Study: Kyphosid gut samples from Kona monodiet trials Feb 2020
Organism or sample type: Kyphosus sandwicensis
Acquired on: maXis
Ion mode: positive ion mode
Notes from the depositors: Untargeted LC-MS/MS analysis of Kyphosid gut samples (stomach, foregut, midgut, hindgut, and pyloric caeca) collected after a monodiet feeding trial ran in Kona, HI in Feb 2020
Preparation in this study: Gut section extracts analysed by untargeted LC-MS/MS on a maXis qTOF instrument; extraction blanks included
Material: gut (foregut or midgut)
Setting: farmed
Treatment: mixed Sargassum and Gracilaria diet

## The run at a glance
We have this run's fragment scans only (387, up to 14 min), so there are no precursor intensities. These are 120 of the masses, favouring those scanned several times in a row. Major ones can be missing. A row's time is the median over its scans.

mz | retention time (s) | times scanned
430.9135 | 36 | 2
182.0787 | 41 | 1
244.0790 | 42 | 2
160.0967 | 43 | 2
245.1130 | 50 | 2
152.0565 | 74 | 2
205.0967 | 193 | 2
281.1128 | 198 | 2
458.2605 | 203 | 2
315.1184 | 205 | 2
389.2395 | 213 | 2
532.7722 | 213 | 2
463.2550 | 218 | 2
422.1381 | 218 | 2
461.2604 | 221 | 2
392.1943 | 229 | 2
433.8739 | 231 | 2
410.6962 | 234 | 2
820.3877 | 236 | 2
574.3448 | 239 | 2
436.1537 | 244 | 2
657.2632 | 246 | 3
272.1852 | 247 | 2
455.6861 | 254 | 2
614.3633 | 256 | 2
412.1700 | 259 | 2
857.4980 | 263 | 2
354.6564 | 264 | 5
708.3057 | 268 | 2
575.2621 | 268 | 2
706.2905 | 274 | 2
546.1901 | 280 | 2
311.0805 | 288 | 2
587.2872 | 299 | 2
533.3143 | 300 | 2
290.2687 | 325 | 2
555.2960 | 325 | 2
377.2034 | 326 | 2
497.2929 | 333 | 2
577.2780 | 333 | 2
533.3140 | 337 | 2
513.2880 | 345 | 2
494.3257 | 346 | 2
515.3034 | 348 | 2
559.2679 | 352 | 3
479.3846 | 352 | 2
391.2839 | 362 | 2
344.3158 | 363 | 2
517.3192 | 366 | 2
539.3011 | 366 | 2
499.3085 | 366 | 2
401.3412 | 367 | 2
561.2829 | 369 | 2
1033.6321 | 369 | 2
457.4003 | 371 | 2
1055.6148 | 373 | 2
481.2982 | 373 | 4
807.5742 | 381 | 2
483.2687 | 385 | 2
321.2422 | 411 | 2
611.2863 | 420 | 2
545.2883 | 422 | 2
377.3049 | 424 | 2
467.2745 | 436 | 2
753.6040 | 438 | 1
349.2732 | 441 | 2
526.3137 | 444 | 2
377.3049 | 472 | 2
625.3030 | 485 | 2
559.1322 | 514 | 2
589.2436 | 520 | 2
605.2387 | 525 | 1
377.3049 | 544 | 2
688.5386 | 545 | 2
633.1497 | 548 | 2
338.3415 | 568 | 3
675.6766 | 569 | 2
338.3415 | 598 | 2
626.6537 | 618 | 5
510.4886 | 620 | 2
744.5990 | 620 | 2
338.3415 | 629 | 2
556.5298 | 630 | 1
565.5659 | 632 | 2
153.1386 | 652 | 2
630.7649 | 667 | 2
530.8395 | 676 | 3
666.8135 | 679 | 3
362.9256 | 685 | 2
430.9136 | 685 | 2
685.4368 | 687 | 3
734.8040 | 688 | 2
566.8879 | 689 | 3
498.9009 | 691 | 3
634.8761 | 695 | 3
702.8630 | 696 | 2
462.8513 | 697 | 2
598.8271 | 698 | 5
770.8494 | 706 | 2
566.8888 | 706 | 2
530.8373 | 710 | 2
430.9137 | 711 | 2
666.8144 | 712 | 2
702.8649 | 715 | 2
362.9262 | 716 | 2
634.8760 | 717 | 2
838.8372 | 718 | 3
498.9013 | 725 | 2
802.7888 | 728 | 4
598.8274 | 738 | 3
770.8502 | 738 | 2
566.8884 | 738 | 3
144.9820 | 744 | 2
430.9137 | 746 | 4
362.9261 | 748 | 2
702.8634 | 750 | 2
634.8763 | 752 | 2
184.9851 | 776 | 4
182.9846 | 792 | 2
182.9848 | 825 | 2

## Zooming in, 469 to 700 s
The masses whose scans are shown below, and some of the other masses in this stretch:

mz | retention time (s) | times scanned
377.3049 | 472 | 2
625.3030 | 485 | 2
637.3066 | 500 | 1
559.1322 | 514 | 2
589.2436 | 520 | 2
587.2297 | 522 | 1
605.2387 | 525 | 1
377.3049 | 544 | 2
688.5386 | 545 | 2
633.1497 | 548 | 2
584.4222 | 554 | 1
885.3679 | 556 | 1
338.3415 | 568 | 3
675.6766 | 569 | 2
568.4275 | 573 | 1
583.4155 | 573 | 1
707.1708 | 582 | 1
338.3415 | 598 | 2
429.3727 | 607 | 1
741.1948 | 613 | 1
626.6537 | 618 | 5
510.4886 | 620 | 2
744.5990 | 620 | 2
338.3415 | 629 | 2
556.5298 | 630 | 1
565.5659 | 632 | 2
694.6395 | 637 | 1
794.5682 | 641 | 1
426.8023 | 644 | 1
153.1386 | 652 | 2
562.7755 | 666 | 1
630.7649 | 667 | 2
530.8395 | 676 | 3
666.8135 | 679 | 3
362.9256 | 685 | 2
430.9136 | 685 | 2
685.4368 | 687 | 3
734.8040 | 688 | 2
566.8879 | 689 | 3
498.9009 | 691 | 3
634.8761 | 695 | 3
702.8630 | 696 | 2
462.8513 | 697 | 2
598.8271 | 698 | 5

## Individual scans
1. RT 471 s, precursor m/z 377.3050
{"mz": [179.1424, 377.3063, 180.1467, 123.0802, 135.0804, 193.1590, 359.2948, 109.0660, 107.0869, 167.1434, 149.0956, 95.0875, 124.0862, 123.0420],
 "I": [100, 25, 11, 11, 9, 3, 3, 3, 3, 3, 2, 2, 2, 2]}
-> C24H41O3+; most likely C24H40O3 as [M+H]+. No structure assigned.
Chance of each structure for C24H40O3 [M+H]+: CCCCCc1oc(C=CCCCCCCCCCCC(=O)O)c(C)c1C (in silico), p=14%; none of these, p=86%
Peaks: 123.0802 = C8H11O+; 135.0804 = C9H11O+; 179.1424 = C12H19O+; 377.3063 = precursor

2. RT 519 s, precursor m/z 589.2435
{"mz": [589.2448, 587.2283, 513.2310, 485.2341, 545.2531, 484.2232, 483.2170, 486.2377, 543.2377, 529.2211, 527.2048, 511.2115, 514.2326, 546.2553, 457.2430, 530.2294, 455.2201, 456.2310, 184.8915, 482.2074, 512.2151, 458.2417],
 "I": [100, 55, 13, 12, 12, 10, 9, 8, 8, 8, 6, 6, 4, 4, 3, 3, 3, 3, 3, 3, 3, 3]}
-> Best ion formula, uncertain: C35H33N4O5+.

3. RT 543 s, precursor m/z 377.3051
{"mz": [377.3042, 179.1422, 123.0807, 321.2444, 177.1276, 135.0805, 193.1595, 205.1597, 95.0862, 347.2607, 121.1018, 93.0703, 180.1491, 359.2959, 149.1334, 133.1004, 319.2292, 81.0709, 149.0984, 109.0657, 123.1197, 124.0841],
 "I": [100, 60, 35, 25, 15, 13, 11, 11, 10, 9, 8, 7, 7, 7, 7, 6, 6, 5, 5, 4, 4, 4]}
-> C24H41O3+; most likely C24H40O3 as [M+H]+. No structure assigned.
Chance of each structure for C24H40O3 [M+H]+: CCCCCc1oc(C=CCCCCCCCCCCC(=O)O)c(C)c1C (in silico), p=14%; none of these, p=86%
Peaks: 93.0703 = C7H9+; 95.0862 = C7H11+; 109.0657 = C7H9O+; 121.1018 = C9H13+; 123.0807 = C8H11O+; 133.1004 = C10H13+; 135.0805 = C9H11O+; 177.1276 = C12H17O+; 179.1422 = C12H19O+; 193.1595 = C13H21O+; 377.3042 = precursor

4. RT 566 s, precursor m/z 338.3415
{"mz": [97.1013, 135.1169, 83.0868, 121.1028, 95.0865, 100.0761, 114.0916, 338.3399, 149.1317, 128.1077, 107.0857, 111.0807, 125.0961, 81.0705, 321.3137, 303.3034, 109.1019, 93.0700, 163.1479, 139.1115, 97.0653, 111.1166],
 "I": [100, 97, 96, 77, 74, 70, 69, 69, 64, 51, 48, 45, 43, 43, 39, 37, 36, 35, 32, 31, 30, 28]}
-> C22H44NO+; most likely C22H43NO as [M+H]+. No structure assigned. Likely class: Fatty Acyls.
Peaks: 81.0705 = C6H9+; 93.0700 = C7H9+; 97.0653 = C6H9O+; 97.1013 = C7H13+; 100.0761 = C5H10NO+; 107.0857 = C8H11+; 109.1019 = C8H13+; 111.0807 = C7H11O+; 111.1166 = C8H15+; 114.0916 = C6H12NO+; 125.0961 = C8H13O+; 128.1077 = C7H14NO+; 135.1169 = C10H15+; 139.1115 = C9H15O+; 149.1317 = C11H17+; 163.1479 = C12H19+; 338.3399 = precursor

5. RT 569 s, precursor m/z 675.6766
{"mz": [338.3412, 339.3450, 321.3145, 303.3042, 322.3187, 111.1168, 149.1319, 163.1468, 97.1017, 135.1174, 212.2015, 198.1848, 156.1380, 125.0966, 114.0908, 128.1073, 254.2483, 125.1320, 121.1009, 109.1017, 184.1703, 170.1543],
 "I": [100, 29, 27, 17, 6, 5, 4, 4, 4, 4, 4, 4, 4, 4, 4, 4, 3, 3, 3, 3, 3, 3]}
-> Appears at about the same time as scan 4, and together they fit one molecule, C22H43NO, as [M+H]+ there and [2M+H]+ here. The ion is then C44H87N2O2+.
Peaks: 97.1017 = C7H13+; 111.1168 = C8H15+; 135.1174 = C10H15+; 149.1319 = C11H17+; 198.1848 = C12H24NO+; 212.2015 = C13H26NO+; 303.3042 = C22H39+; 321.3145 = C22H41O+; 338.3412 = C22H44NO+

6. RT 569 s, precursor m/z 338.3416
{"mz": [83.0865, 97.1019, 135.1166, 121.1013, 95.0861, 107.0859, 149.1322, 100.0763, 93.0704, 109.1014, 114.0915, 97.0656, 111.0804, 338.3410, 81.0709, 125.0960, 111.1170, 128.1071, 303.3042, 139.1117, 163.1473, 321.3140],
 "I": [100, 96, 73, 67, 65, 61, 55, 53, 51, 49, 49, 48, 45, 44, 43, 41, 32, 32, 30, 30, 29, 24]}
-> C22H44NO+; most likely C22H43NO as [M+H]+. No structure assigned. Likely class: Fatty Acyls.
Peaks: 83.0865 = C6H11+; 93.0704 = C7H9+; 95.0861 = C7H11+; 97.0656 = C6H9O+; 97.1019 = C7H13+; 100.0763 = C5H10NO+; 107.0859 = C8H11+; 109.1014 = C8H13+; 111.0804 = C7H11O+; 111.1170 = C8H15+; 114.0915 = C6H12NO+; 121.1013 = C9H13+; 125.0960 = C8H13O+; 128.1071 = C7H14NO+; 135.1166 = C10H15+; 139.1117 = C9H15O+; 149.1322 = C11H17+; 163.1473 = C12H19+; 303.3042 = C22H39+; 338.3410 = precursor

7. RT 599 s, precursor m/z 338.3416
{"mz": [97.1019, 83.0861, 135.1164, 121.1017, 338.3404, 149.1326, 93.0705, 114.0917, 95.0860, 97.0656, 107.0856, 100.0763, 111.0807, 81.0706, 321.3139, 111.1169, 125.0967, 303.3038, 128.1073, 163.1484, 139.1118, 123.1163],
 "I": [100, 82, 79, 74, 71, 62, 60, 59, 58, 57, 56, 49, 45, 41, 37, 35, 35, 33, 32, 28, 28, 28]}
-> C22H44NO+; most likely C22H43NO as [M+H]+. No structure assigned. Likely class: Fatty Acyls.
Peaks: 81.0706 = C6H9+; 83.0861 = C6H11+; 93.0705 = C7H9+; 95.0860 = C7H11+; 97.0656 = C6H9O+; 97.1019 = C7H13+; 100.0763 = C5H10NO+; 107.0856 = C8H11+; 111.0807 = C7H11O+; 111.1169 = C8H15+; 114.0917 = C6H12NO+; 121.1017 = C9H13+; 123.1163 = C9H15+; 125.0967 = C8H13O+; 128.1073 = C7H14NO+; 135.1164 = C10H15+; 139.1118 = C9H15O+; 149.1326 = C11H17+; 163.1484 = C12H19+; 303.3038 = C22H39+; 338.3404 = precursor

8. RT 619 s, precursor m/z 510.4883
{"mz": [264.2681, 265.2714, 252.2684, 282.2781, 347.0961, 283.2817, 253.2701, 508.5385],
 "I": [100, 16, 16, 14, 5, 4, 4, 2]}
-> Cer 18:1;O2/14:0, C32H63NO3, [M+H]+; ceramide by its class-specific fragments.
Peaks: 252.2684 = C17H34N+; 264.2681 = C18H34N+; 282.2781 = C18H36NO+

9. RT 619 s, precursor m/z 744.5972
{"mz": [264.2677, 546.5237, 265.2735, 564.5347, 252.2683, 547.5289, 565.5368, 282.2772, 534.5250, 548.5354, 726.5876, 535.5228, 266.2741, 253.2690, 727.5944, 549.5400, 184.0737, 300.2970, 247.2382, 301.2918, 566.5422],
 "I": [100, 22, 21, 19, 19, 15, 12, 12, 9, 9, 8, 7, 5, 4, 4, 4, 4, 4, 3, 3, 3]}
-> A weak lead: HexCer 36:1;O3, C42H81NO9, [M+H]+.
Peaks: 252.2683 = C17H34N+; 264.2677 = C18H34N+; 534.5250 = C35H68NO2+; 535.5228 = C39H67+; 546.5237 = C36H68NO2+; 564.5347 = C36H70NO3+; 726.5876 = C42H80NO8+

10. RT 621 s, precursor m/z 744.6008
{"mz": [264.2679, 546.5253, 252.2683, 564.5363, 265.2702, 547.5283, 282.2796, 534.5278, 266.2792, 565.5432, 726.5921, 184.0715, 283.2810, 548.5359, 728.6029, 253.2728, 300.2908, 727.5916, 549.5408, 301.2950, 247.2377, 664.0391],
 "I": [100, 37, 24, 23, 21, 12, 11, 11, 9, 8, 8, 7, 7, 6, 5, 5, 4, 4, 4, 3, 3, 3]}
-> A weak lead: HexCer 36:1;O3, C42H81NO9, [M+H]+.
Peaks: 252.2683 = C17H34N+; 264.2679 = C18H34N+; 282.2796 = C18H36NO+; 546.5253 = C36H68NO2+; 564.5363 = C36H70NO3+

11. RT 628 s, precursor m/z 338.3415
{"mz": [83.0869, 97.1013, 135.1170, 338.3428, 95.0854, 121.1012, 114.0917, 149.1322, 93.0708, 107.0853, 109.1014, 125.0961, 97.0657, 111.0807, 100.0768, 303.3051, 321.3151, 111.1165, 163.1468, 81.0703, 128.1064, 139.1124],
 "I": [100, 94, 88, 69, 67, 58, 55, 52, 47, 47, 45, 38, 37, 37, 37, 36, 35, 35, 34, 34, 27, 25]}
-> Composition C22H44NO+; not identified further. Likely class: Fatty Acyls.
Peaks: 81.0703 = C6H9+; 93.0708 = C7H9+; 95.0854 = C7H11+; 97.0657 = C6H9O+; 97.1013 = C7H13+; 107.0853 = C8H11+; 109.1014 = C8H13+; 111.0807 = C7H11O+; 111.1165 = C8H15+; 114.0917 = C6H12NO+; 121.1012 = C9H13+; 125.0961 = C8H13O+; 128.1064 = C7H14NO+; 135.1170 = C10H15+; 139.1124 = C9H15O+; 149.1322 = C11H17+; 303.3051 = C22H39+; 321.3151 = C22H41O+; 338.3428 = precursor

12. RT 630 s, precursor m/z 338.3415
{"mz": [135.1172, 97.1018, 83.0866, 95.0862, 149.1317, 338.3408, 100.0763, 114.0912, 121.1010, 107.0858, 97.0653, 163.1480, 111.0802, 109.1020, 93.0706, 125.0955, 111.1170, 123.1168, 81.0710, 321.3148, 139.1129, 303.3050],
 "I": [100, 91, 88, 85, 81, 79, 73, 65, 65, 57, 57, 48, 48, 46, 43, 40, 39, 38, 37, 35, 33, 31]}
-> C22H44NO+; most likely C22H43NO as [M+H]+. No structure assigned. Likely class: Fatty Acyls.
Peaks: 93.0706 = C7H9+; 95.0862 = C7H11+; 97.0653 = C6H9O+; 97.1018 = C7H13+; 100.0763 = C5H10NO+; 107.0858 = C8H11+; 109.1020 = C8H13+; 111.0802 = C7H11O+; 111.1170 = C8H15+; 114.0912 = C6H12NO+; 121.1010 = C9H13+; 123.1168 = C9H15+; 125.0955 = C8H13O+; 135.1172 = C10H15+; 149.1317 = C11H17+; 163.1480 = C12H19+; 303.3050 = C22H39+; 321.3148 = C22H41O+; 338.3408 = precursor

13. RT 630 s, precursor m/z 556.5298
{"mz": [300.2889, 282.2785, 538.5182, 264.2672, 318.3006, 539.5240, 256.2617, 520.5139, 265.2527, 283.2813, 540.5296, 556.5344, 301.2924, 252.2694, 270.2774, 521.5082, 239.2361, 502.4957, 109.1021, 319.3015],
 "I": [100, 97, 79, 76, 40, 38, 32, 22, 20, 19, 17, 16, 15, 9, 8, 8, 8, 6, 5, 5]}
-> Probably Cer 34:0;O3, C34H69NO4, as [M+H]+.
Peaks: 109.1021 = C8H13+; 239.2361 = C16H31O+; 252.2694 = C17H34N+; 265.2527 = C18H33O+; 282.2785 = C18H36NO+; 300.2889 = C18H38NO2+; 318.3006 = C18H40NO3+; 538.5182 = C34H68NO3+; 556.5344 = precursor

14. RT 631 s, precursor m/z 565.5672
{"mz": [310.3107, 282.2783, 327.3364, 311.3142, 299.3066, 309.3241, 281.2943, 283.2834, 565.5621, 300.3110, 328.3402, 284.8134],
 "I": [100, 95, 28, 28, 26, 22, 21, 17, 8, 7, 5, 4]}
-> Likely N-[2-(hexadecanoylamino)ethyl]octadecanamide, CCCCCCCCCCCCCCCCCC(=O)NCCNC(=O)CCCCCCCCCCCCCCC or a close isomer (C36H72N2O2, [M+H]+). Likely class: Fatty Acyls.
Peaks: 281.2943 = C18H37N2+; 282.2783 = C18H36NO+; 310.3107 = C20H40NO+; 327.3364 = C20H43N2O+; 565.5621 = precursor

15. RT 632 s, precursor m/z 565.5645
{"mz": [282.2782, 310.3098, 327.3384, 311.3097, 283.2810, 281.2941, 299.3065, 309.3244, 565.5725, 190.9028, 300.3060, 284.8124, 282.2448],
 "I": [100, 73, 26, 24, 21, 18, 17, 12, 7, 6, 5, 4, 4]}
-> Likely N-[2-(hexadecanoylamino)ethyl]octadecanamide, CCCCCCCCCCCCCCCCCC(=O)NCCNC(=O)CCCCCCCCCCCCCCC or a close isomer (C36H72N2O2, [M+H]+). Likely class: Fatty Acyls.
Peaks: 281.2941 = C18H37N2+; 282.2782 = C18H36NO+; 299.3065 = C18H39N2O+; 310.3098 = C20H40NO+; 565.5725 = precursor

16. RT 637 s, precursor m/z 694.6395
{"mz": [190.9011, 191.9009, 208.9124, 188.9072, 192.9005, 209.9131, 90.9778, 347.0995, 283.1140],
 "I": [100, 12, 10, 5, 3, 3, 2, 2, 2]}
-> Likely inorganic or metal-containing ion.

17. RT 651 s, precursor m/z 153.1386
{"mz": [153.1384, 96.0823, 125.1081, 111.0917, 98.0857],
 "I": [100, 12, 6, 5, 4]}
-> Composition C9H17N2+; not identified further. A better scan would help confirm this.

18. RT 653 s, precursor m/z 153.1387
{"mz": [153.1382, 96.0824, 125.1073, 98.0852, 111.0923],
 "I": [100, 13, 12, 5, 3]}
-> Composition C9H17N2+; not identified further. A better scan would help confirm this.

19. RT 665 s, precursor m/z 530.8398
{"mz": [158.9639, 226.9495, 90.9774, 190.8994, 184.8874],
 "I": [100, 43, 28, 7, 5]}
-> Likely salt cluster ion: C5H9O12Cl2Na7K+.

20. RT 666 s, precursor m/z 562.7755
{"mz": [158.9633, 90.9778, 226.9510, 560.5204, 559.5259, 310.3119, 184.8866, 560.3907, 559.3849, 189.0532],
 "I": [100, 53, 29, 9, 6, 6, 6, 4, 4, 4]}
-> Likely inorganic or metal-containing ion. A better scan would help confirm this.

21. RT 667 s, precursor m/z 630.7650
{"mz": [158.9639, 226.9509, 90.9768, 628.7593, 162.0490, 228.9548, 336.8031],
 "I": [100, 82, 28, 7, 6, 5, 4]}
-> Likely inorganic or metal-containing ion.

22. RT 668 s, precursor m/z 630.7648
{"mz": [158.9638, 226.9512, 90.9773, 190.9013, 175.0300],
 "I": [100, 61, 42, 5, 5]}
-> Likely inorganic or metal-containing ion.

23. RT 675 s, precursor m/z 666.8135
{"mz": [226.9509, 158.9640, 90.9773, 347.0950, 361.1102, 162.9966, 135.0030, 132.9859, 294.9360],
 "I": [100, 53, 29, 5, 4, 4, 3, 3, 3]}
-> Likely inorganic or metal-containing ion.

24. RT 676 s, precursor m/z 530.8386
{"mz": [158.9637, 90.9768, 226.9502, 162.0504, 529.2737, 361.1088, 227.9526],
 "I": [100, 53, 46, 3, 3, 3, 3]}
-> Likely salt cluster ion: C5H9O12Cl2Na7K+.

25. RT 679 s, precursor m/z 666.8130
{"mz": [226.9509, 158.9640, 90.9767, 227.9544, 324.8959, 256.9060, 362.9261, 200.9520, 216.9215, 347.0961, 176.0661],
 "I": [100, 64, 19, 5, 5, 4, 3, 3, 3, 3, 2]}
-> Likely inorganic or metal-containing ion.

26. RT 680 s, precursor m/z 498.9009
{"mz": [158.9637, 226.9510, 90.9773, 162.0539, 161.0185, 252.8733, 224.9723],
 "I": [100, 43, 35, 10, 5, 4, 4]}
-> Likely salt cluster ion.

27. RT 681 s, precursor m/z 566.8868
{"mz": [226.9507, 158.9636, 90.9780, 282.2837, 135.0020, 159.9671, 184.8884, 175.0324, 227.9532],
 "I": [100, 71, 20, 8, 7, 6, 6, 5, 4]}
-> Likely salt cluster ion.

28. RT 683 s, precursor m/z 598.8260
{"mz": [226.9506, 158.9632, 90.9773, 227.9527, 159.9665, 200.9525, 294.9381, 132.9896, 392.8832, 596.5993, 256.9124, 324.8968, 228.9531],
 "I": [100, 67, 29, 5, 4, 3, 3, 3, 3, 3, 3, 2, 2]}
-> Likely inorganic or metal-containing ion.

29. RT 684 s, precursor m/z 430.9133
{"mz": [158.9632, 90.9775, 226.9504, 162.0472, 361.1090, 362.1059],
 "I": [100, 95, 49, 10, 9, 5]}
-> Likely salt cluster ion.

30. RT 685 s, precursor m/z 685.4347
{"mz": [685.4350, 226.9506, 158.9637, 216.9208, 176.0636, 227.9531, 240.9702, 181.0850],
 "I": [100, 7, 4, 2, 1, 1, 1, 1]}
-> Composition C42H63NaO4P+; not identified further. This ion alone may not settle the call.

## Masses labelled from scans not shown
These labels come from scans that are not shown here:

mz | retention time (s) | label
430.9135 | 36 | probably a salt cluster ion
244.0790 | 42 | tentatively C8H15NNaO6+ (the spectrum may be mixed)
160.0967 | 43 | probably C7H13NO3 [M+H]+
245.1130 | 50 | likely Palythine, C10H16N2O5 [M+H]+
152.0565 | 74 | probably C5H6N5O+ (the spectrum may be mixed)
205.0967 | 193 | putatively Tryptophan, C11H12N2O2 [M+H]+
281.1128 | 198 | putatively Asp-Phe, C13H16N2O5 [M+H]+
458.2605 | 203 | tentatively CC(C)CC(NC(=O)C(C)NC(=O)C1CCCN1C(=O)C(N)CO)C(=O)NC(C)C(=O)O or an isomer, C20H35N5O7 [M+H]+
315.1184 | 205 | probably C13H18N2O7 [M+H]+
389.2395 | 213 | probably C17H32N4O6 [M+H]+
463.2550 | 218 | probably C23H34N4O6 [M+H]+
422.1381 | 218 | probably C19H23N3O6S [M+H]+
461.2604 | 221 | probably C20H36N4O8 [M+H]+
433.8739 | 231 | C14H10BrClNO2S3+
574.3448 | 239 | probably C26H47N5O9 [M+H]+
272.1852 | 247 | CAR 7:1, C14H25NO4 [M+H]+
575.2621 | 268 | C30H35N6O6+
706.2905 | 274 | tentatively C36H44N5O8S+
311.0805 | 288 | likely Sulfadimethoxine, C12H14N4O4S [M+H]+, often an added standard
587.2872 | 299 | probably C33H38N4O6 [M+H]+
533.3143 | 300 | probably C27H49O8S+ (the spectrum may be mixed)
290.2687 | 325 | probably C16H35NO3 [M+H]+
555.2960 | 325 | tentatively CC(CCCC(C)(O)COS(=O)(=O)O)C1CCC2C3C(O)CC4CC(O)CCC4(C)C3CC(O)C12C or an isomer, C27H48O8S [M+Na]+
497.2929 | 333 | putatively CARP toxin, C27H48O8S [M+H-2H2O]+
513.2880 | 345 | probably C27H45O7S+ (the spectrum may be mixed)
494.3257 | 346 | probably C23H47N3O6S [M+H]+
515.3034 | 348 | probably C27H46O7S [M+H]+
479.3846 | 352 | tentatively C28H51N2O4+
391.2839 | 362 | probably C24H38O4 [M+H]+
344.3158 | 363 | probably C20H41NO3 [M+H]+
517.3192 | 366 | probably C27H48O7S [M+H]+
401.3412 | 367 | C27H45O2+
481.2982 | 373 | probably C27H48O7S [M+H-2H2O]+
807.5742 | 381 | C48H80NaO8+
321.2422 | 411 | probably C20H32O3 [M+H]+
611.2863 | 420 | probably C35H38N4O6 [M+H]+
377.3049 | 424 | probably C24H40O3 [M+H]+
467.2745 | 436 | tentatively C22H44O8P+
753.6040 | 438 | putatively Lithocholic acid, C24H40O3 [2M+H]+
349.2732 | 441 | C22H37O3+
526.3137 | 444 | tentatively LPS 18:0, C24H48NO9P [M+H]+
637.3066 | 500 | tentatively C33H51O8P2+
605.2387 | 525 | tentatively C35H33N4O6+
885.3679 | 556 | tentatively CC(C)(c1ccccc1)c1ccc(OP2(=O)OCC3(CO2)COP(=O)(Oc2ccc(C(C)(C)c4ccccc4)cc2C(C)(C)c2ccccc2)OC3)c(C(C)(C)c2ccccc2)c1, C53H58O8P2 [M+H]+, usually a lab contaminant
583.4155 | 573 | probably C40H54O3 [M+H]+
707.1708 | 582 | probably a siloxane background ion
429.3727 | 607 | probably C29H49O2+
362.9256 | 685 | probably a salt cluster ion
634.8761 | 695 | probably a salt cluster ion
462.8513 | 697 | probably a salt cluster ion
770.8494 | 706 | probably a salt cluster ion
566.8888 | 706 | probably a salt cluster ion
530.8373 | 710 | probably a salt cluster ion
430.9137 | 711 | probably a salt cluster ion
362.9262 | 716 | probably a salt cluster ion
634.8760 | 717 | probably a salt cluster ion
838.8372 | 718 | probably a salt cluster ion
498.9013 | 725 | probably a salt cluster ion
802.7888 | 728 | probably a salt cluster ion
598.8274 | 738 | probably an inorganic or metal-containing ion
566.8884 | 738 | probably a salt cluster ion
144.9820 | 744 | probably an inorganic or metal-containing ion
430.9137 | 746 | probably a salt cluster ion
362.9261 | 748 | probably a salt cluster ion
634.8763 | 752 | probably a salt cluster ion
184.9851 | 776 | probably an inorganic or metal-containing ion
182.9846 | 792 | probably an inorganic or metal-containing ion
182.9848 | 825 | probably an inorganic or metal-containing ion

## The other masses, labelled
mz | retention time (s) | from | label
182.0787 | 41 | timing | probably [M+Na]+ of the molecule that gives 160.0967 (C7H13NO3)
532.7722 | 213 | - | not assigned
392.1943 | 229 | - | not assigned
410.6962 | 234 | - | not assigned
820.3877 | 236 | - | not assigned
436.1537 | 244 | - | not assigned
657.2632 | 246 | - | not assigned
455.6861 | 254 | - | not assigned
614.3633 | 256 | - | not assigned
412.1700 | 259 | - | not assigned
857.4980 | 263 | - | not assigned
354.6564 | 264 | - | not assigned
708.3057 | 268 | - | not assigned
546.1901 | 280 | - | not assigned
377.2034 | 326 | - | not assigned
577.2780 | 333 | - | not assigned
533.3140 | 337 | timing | probably [M+H]+ of the molecule that gives 497.2929 (putatively CARP toxin)
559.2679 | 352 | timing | probably [M+2Na-H]+ of the molecule that gives 515.3034 (C27H46O7S)
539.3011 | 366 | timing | probably [M+Na]+ of the molecule that gives 517.3192 (C27H48O7S)
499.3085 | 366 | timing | probably [M+H-H2O]+ of the molecule that gives 517.3192 (C27H48O7S)
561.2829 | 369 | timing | probably [M+2Na-H]+ of the molecule that gives 517.3192 (C27H48O7S)
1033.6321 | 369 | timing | probably [2M+H]+ of the molecule that gives 517.3192 (C27H48O7S)
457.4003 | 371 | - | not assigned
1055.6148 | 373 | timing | probably [2M+Na]+ of the molecule that gives 481.2982 (C27H48O7S)
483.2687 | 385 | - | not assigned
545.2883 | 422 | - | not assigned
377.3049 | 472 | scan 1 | probably C24H40O3 [M+H]+
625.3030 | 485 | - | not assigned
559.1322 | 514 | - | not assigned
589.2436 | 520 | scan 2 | tentatively C35H33N4O5+
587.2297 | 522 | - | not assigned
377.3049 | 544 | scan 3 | probably C24H40O3 [M+H]+
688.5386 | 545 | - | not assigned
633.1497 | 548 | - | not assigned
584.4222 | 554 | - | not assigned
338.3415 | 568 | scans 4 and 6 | probably C22H43NO [M+H]+
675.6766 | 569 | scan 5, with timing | probably [2M+H]+ of the molecule that gives 338.3415 (C22H43NO)
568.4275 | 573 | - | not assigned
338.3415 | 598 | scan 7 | probably C22H43NO [M+H]+
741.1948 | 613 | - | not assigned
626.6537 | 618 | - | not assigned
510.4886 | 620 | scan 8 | Cer 18:1;O2/14:0, C32H63NO3 [M+H]+
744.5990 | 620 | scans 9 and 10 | tentatively HexCer 36:1;O3, C42H81NO9 [M+H]+
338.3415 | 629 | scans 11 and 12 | probably C22H43NO [M+H]+
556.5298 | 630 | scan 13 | likely Cer 34:0;O3, C34H69NO4 [M+H]+
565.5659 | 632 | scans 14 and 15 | likely N-[2-(hexadecanoylamino)ethyl]octadecanamide or an isomer, C36H72N2O2 [M+H]+, usually a lab contaminant
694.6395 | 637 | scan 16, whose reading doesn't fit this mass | not assigned
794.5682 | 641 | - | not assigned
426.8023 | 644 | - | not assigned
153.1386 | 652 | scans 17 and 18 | probably C9H17N2+
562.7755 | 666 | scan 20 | probably an inorganic or metal-containing ion
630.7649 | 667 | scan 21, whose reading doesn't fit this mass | not assigned
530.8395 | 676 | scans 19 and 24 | probably a salt cluster ion
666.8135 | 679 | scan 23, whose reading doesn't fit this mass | not assigned
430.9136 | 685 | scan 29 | probably a salt cluster ion
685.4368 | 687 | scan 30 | probably C42H63NaO4P+
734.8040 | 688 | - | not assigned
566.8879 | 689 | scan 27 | probably a salt cluster ion
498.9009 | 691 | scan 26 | probably a salt cluster ion
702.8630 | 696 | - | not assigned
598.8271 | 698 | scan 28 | probably an inorganic or metal-containing ion
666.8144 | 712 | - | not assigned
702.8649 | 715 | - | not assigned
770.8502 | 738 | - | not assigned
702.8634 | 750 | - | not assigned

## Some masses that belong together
- At 43 s, 2 masses probably come from one molecule, C7H13NO3: 160.0967 [M+H]+ and 182.0787 [M+Na]+.
- At 333 s, 2 masses probably come from one molecule, putatively CARP toxin (C27H48O8S): 497.2929 [M+H-2H2O]+ and 533.3140 [M+H]+.
- At 348 s, 2 masses probably come from one molecule, C27H46O7S: 515.3034 [M+H]+ and 559.2679 [M+2Na-H]+.
- At 366 s, 5 masses probably come from one molecule, C27H48O7S: 517.3192 [M+H]+, 539.3011 [M+Na]+, 499.3085 [M+H-H2O]+, 561.2829 [M+2Na-H]+ and 1033.6321 [2M+H]+.
- At 373 s, 2 masses probably come from one molecule, C27H48O7S: 481.2982 [M+H-2H2O]+ and 1055.6148 [2M+Na]+.
- At 568 s, 2 masses probably come from one molecule, C22H43NO: 338.3415 [M+H]+ and 675.6766 [2M+H]+.